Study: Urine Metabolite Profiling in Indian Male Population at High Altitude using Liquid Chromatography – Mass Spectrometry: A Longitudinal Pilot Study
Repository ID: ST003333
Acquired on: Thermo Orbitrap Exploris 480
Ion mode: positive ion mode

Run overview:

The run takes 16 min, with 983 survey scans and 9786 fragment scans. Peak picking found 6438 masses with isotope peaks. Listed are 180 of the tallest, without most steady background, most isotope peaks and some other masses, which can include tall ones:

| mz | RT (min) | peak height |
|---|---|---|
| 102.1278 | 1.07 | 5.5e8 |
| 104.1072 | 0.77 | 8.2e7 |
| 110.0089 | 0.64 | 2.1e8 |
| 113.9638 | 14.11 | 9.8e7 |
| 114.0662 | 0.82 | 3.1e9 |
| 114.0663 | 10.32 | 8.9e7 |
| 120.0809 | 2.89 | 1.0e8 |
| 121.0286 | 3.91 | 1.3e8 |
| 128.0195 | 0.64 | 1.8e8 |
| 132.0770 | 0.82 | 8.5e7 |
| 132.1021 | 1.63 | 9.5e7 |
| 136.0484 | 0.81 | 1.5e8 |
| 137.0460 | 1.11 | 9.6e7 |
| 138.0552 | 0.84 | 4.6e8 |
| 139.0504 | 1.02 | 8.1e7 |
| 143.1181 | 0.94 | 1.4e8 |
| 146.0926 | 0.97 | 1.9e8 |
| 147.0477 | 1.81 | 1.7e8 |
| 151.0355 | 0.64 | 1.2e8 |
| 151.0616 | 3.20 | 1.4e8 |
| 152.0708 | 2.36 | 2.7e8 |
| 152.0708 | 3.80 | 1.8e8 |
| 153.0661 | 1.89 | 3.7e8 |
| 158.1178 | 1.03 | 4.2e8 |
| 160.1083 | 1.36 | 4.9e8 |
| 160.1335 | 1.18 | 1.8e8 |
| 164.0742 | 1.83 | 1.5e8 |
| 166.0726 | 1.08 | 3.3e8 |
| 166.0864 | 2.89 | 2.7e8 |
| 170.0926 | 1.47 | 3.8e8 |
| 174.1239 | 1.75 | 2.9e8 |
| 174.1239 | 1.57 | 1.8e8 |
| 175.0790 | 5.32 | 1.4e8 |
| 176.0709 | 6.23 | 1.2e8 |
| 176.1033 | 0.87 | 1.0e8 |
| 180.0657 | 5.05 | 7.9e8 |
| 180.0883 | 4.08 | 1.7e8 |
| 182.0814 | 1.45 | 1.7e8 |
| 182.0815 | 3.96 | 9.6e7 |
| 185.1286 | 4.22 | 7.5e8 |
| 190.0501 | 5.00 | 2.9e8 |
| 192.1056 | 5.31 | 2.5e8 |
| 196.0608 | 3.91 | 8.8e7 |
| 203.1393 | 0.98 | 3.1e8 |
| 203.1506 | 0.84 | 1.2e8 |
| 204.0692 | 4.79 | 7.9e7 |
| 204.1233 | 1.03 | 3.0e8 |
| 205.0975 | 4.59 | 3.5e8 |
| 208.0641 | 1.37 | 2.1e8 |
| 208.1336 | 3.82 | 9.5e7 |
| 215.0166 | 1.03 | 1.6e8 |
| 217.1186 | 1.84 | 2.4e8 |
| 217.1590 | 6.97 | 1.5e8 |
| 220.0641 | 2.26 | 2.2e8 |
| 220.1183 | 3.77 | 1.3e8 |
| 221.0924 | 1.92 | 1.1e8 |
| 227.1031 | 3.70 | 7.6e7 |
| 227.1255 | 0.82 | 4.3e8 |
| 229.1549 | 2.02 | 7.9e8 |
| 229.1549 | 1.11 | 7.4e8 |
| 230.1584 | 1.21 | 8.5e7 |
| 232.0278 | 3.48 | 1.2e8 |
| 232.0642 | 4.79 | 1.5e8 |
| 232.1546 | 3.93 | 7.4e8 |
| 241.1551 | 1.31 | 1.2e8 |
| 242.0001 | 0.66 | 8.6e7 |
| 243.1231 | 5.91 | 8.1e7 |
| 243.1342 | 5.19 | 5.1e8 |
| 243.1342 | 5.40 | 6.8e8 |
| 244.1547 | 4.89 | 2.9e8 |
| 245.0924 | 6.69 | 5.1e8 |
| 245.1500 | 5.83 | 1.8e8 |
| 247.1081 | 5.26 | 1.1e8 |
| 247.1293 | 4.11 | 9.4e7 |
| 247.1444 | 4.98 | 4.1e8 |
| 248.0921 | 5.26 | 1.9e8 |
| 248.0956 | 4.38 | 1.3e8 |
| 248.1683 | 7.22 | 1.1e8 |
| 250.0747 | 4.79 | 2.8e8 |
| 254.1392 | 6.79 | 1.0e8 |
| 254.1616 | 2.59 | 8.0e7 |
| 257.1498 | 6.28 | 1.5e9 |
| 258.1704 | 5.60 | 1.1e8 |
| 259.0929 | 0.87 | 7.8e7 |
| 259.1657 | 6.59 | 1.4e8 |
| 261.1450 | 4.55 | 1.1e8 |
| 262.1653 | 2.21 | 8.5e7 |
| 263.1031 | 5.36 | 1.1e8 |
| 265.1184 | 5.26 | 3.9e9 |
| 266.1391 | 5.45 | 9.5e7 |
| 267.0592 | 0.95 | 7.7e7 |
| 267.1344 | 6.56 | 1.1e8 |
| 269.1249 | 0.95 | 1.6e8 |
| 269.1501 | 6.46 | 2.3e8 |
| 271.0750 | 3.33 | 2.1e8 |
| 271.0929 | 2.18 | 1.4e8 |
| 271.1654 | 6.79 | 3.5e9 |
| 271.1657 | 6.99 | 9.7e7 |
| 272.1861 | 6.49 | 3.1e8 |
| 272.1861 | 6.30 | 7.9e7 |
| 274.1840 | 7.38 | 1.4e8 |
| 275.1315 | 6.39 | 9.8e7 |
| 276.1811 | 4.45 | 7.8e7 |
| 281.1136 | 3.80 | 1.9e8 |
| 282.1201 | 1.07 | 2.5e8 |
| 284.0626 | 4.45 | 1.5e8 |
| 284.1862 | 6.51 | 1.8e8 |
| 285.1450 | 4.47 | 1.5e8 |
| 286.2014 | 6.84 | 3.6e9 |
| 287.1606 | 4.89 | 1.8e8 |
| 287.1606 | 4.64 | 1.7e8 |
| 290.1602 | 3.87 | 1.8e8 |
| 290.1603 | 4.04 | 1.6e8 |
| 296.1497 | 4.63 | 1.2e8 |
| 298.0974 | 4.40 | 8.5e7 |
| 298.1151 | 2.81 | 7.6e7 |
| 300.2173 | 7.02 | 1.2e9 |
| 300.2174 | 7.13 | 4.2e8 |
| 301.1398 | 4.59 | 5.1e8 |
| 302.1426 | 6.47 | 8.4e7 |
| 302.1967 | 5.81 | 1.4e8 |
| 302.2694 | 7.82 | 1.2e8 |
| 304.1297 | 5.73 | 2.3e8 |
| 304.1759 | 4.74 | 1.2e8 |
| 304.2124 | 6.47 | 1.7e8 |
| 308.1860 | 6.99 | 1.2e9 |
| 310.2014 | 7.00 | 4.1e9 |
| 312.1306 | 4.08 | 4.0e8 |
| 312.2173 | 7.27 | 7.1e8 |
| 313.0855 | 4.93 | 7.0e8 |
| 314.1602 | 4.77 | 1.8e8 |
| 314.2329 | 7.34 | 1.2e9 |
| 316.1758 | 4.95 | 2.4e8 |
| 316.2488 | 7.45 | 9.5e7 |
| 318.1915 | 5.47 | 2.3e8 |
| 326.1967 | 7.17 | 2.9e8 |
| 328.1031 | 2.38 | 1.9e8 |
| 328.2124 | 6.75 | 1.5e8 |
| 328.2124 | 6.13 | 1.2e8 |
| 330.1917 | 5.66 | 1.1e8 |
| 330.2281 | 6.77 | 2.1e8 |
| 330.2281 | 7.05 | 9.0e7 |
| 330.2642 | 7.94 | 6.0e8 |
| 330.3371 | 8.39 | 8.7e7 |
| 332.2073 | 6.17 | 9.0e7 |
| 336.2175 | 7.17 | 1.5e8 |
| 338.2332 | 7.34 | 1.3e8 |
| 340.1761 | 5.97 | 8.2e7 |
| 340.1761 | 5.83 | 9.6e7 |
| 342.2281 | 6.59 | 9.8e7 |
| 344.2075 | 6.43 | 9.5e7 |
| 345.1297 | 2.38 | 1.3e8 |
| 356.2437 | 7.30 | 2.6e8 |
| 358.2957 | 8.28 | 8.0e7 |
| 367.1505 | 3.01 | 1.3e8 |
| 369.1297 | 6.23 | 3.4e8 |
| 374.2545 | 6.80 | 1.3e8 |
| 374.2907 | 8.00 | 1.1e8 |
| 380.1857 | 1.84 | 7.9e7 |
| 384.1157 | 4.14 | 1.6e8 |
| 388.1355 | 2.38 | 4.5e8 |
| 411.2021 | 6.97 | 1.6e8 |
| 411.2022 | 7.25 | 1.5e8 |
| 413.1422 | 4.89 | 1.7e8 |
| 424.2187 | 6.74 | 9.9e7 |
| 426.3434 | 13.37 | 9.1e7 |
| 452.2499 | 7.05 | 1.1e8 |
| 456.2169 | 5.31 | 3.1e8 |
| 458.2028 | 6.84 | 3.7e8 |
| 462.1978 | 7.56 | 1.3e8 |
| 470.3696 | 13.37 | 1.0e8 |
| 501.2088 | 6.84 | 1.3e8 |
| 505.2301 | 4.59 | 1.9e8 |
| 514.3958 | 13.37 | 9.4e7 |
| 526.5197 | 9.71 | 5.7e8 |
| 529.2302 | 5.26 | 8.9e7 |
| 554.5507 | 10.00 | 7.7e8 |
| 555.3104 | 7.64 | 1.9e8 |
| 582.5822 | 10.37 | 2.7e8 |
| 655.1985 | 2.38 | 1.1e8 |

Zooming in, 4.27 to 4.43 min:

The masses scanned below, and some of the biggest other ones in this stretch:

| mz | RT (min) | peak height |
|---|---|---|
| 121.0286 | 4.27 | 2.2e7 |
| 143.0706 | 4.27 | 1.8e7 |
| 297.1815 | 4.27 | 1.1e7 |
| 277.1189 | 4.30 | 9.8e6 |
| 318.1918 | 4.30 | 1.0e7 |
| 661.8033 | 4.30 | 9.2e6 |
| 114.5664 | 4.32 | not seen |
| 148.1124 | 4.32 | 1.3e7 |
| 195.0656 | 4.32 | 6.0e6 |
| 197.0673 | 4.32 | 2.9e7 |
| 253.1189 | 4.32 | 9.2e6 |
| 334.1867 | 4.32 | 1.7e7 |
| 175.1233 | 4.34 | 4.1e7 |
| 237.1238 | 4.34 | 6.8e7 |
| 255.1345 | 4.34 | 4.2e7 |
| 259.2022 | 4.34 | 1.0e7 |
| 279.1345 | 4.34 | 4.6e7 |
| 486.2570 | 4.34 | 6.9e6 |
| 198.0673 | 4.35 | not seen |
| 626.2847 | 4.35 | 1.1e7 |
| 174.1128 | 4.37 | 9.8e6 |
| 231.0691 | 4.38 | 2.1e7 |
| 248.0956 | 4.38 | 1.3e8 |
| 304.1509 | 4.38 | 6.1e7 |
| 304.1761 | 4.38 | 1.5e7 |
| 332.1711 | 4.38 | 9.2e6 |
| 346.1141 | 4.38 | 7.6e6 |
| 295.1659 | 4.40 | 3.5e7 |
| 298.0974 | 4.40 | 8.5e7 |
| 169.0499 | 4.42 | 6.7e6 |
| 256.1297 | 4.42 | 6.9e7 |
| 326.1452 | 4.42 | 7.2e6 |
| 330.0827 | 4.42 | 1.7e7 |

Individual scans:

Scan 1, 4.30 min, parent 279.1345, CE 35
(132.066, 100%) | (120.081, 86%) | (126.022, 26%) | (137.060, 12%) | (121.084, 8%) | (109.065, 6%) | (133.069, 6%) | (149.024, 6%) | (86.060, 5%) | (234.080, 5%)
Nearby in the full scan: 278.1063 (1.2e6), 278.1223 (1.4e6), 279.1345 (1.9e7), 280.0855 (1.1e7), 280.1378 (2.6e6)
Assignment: Tentatively NC(Cc1ccccc1)C(=O)N1CC(O)CC1C(=O)O or a related isomer (C14H18N2O4, [M+H]+). (p = 0.70). Class: Carboxylic acids and derivatives.
Peaks:
86.060 = C4H8NO+
109.065 = C7H9O+
120.081 = C8H10N+
132.066 = C5H10NO3+
137.060 = C8H9O2+
149.024 = C8H5O3+

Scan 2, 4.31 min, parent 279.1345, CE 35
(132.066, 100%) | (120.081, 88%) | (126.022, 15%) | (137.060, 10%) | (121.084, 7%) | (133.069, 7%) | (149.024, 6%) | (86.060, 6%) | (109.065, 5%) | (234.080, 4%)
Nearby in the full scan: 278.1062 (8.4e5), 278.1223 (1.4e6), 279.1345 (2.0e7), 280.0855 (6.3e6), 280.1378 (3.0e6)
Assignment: Tentatively NC(Cc1ccccc1)C(=O)N1CC(O)CC1C(=O)O or a related isomer (C14H18N2O4, [M+H]+). (p = 0.70). Class: Carboxylic acids and derivatives.
Peaks:
86.060 = C4H8NO+
109.065 = C7H9O+
120.081 = C8H10N+
132.066 = C5H10NO3+
137.060 = C8H9O2+
149.024 = C8H5O3+

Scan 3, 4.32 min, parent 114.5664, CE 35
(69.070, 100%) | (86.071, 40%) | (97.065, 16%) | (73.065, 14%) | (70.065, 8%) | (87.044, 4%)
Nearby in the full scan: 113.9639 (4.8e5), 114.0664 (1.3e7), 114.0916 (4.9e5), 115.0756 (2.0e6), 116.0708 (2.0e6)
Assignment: No confident match or formula.

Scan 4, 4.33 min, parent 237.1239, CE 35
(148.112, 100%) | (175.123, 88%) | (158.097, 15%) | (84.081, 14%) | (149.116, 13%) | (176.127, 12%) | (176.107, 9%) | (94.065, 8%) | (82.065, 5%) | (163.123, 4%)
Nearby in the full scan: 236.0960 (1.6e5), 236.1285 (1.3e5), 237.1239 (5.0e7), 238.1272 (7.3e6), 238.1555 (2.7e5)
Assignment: Composition C12H17N2O3+; not identified further. (p = 1.00).
Chance of each structure for C12H18N2O4 [M+H-H2O]+:
pyrraline, NC(CCCCn1c(C=O)ccc1CO)C(=O)O: 25%
none of these: 75%
Peaks:
82.065 = C5H8N+
84.081 = C5H10N+
94.065 = C6H8N+
148.112 = C10H14N+
158.097 = C11H12N+
163.123 = C10H15N2+
175.123 = C11H15N2+
176.107 = C11H14NO+

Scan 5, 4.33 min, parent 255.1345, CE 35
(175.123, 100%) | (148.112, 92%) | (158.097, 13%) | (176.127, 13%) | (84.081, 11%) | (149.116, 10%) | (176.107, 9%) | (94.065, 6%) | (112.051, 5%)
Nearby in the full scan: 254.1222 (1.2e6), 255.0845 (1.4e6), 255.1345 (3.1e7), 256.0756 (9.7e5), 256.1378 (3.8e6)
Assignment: [M+H]+ of C12H18N2O4; best candidate, uncertain: pyrraline, NC(CCCCn1c(C=O)ccc1CO)C(=O)O. (p = 0.69). Class: Carboxylic acids and derivatives.
Chance of each structure for C12H18N2O4 [M+H]+:
pyrraline, NC(CCCCn1c(C=O)ccc1CO)C(=O)O: 69%
NC(CCCCc1cc(CO)[nH]c1C=O)C(=O)O: 4%
none of these: 27%
Peaks:
84.081 = C5H10N+
94.065 = C6H8N+
148.112 = C10H14N+
158.097 = C11H12N+
175.123 = C11H15N2+
176.107 = C11H14NO+

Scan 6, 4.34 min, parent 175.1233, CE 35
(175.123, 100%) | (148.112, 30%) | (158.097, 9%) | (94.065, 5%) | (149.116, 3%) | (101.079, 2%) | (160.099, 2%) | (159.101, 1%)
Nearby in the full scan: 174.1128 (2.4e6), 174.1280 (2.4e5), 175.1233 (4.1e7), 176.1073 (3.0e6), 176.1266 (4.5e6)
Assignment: Appears at about the same time as scan 5, whose fragments include this mass, so it may be a piece formed before the scan. Without that clue: Composition C11H15N2+; not identified further. May be an in-source fragment. (p = 0.97).
Peaks:
94.065 = C6H8N+
148.112 = C10H14N+
158.097 = C11H12N+
175.123 = C11H15N2+ precursor

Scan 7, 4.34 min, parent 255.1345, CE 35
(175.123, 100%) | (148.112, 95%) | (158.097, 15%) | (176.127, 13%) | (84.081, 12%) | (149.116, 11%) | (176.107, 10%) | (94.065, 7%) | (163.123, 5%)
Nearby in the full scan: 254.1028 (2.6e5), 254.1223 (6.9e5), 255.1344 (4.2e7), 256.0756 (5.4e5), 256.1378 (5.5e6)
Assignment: [M+H]+ of C12H18N2O4; best candidate, uncertain: pyrraline, NC(CCCCn1c(C=O)ccc1CO)C(=O)O. (p = 0.69). Class: Carboxylic acids and derivatives.
Chance of each structure for C12H18N2O4 [M+H]+:
pyrraline, NC(CCCCn1c(C=O)ccc1CO)C(=O)O: 69%
NC(CCCCc1cc(CO)[nH]c1C=O)C(=O)O: 4%
none of these: 27%
Peaks:
84.081 = C5H10N+
94.065 = C6H8N+
148.112 = C10H14N+
158.097 = C11H12N+
163.123 = C10H15N2+
175.123 = C11H15N2+
176.107 = C11H14NO+

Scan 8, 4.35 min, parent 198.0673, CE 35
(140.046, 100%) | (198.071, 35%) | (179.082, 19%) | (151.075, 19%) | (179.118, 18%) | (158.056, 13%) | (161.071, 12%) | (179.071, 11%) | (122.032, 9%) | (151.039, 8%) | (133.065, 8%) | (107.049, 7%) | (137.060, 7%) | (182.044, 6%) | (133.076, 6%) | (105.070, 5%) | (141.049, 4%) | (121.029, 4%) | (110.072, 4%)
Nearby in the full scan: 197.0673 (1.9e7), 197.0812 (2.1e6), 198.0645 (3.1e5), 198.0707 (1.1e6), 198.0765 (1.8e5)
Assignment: Best ion formula, uncertain: C9H10NO4+. What was isolated is the M+2 isotope of that ion. The spectrum may be mixed.

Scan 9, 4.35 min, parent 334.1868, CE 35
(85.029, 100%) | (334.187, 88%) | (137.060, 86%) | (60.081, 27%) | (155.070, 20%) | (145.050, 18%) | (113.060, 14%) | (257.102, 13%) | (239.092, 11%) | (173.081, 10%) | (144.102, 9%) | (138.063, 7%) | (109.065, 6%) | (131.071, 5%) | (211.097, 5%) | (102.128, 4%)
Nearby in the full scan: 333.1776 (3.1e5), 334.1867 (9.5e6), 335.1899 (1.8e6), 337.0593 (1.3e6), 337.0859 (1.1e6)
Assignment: Tentatively the lipid CAR 8:1;O3 (C15H27NO7, [M+H]+). (p = 0.65).
Peaks:
60.081 = C3H10N+
85.029 = C4H5O2+
102.128 = C6H16N+
109.065 = C7H9O+
113.060 = C6H9O2+
131.071 = C6H11O3+
137.060 = C8H9O2+
144.102 = C7H14NO2+
145.050 = C6H9O4+
155.070 = C8H11O3+
173.081 = C8H13O4+
239.092 = C12H15O5+
257.102 = C12H17O6+
334.187 = C15H28NO7+ precursor

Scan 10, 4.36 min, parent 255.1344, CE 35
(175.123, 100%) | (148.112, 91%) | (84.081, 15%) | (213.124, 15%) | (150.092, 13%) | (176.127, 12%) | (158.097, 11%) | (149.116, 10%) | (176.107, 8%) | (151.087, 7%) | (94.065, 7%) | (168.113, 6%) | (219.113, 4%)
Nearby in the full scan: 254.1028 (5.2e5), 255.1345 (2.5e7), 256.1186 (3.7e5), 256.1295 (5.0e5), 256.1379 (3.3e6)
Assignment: [M+H]+ of C12H18N2O4; best candidate, uncertain: pyrraline, NC(CCCCn1c(C=O)ccc1CO)C(=O)O. (p = 0.68). Class: Carboxylic acids and derivatives.
Chance of each structure for C12H18N2O4 [M+H]+:
pyrraline, NC(CCCCn1c(C=O)ccc1CO)C(=O)O: 68%
NC(CCCCc1cc(CO)[nH]c1C=O)C(=O)O: 4%
none of these: 28%
Peaks:
84.081 = C5H10N+
94.065 = C6H8N+
148.112 = C10H14N+
150.092 = C9H12NO+
151.087 = C8H11N2O+
158.097 = C11H12N+
175.123 = C11H15N2+
176.107 = C11H14NO+
213.124 = C10H17N2O3+
219.113 = C12H15N2O2+

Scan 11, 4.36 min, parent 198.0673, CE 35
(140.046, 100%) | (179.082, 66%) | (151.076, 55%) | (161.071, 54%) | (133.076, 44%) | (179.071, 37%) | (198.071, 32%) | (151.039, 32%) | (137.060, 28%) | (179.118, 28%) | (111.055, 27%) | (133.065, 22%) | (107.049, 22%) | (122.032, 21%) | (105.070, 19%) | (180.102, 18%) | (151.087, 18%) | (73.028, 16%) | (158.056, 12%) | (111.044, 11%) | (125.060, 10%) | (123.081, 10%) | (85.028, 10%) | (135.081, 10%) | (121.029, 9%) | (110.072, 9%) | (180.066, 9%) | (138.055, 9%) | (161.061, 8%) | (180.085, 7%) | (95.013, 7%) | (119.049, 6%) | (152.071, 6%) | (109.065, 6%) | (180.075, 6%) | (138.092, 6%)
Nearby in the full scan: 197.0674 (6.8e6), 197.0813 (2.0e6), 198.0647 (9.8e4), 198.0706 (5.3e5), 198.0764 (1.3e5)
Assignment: Low-mass fragments fit 138.092 C8H12NO+, 137.060 C8H9O2+, 135.081 C9H11O+, 133.076 C8H9N2+, 123.081 C8H11O+, 109.065 C7H9O+, 107.049 C7H7O+, 105.070 C8H9+. The spectrum may be mixed.

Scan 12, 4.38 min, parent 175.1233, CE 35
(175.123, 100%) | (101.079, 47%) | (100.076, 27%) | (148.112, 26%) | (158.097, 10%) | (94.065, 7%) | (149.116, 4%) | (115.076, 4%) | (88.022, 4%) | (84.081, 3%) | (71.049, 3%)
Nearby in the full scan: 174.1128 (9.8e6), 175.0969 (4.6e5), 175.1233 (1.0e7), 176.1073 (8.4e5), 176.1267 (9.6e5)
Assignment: Elutes with scan 5, which has this ion among its fragments, so it may be a piece broken off in the ion source. Without that clue: Composition C11H15N2+; not identified further. May be an in-source fragment.

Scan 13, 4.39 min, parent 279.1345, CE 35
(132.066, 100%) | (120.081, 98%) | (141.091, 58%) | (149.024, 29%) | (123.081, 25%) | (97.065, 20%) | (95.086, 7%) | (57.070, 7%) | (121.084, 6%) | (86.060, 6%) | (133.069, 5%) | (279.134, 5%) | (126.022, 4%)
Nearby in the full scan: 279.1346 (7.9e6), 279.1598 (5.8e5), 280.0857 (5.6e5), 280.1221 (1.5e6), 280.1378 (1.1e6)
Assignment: Tentatively NC(Cc1ccccc1)C(=O)N1CC(O)CC1C(=O)O or a related isomer (C14H18N2O4, [M+H]+). (p = 0.54). Class: Carboxylic acids and derivatives.
Peaks:
57.070 = C4H9+
86.060 = C4H8NO+
95.086 = C7H11+
97.065 = C6H9O+
120.081 = C8H10N+
123.081 = C8H11O+
132.066 = C5H10NO3+
141.091 = C8H13O2+
149.024 = C8H5O3+
279.134 = C14H19N2O4+ precursor

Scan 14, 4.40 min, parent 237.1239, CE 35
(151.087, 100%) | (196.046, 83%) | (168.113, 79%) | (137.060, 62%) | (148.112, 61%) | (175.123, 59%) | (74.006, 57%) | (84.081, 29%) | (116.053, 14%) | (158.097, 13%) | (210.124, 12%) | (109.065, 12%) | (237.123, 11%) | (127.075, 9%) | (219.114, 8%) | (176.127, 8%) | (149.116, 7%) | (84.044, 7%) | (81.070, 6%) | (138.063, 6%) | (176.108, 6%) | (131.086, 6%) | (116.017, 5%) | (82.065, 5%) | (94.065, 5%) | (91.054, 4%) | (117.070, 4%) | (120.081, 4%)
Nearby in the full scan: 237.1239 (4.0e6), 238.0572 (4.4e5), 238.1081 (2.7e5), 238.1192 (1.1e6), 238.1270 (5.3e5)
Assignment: Elutes with scan 5, and together they fit one molecule, C12H18N2O4, as [M+H]+ there and [M+H-H2O]+ here. The ion is then C12H17N2O3+.
Peaks:
81.070 = C6H9+
82.065 = C5H8N+
84.044 = C4H6NO+
84.081 = C5H10N+
91.054 = C7H7+
94.065 = C6H8N+
109.065 = C7H9O+
117.070 = C9H9+
120.081 = C8H10N+
127.075 = C7H11O2+
131.086 = C10H11+
137.060 = C8H9O2+
148.112 = C10H14N+
151.087 = C8H11N2O+
158.097 = C11H12N+
175.123 = C11H15N2+
176.108 = C11H14NO+
219.114 = C12H15N2O2+
237.123 = C12H17N2O3+ precursor

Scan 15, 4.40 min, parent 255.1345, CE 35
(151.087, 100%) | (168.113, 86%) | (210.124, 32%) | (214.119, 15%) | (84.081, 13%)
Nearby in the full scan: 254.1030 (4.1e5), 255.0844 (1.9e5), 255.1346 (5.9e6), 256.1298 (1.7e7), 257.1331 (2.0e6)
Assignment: Composition C12H19N2O4+; not identified further. Another ion of the same compound would help confirm this.

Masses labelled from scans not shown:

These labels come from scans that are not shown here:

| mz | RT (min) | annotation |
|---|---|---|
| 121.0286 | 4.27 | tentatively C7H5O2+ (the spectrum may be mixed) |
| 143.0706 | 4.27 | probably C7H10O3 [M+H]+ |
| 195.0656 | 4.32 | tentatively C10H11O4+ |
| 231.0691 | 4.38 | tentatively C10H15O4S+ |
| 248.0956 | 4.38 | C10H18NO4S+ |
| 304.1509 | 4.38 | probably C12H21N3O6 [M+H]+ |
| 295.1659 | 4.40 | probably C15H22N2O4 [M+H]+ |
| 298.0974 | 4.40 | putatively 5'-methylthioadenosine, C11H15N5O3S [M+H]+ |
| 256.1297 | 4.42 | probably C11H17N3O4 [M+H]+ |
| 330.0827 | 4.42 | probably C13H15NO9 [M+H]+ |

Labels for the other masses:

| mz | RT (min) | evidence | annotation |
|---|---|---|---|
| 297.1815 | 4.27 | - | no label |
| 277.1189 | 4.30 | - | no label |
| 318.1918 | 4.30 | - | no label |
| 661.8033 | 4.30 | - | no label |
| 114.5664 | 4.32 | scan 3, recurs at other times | no label (perhaps background, or a peak's tail) |
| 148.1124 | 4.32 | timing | probably an in-source fragment of the molecule that gives 255.1345 (tentatively pyrraline) |
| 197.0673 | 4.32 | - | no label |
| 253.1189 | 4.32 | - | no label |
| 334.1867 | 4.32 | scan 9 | tentatively CAR 8:1;O3, C15H27NO7 [M+H]+ |
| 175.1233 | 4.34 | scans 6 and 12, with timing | C11H15N2+, probably an in-source fragment of the molecule that gives 255.1345 (tentatively pyrraline) |
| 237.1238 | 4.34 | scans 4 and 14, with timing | probably [M+H-H2O]+ of the molecule that gives 255.1345 (tentatively pyrraline) |
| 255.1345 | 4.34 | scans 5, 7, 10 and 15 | tentatively pyrraline, C12H18N2O4 [M+H]+ |
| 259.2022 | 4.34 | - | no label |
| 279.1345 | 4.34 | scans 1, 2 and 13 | tentatively NC(Cc1ccccc1)C(=O)N1CC(O)CC1C(=O)O or an isomer, C14H18N2O4 [M+H]+ |
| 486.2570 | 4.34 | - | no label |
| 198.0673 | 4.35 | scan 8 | perhaps an isotope peak of C9H10NO4+ (not in the survey scan, so doubtful) |
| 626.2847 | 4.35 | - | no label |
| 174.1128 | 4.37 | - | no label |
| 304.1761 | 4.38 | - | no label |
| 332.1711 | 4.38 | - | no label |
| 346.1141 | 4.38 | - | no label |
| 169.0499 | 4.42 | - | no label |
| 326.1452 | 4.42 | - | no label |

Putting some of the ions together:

- At 4.34 min, 4 masses probably come from one molecule, tentatively pyrraline (C12H18N2O4): 255.1345 [M+H]+, 237.1238 [M+H-H2O]+, 148.1124 fragment and 175.1233 fragment.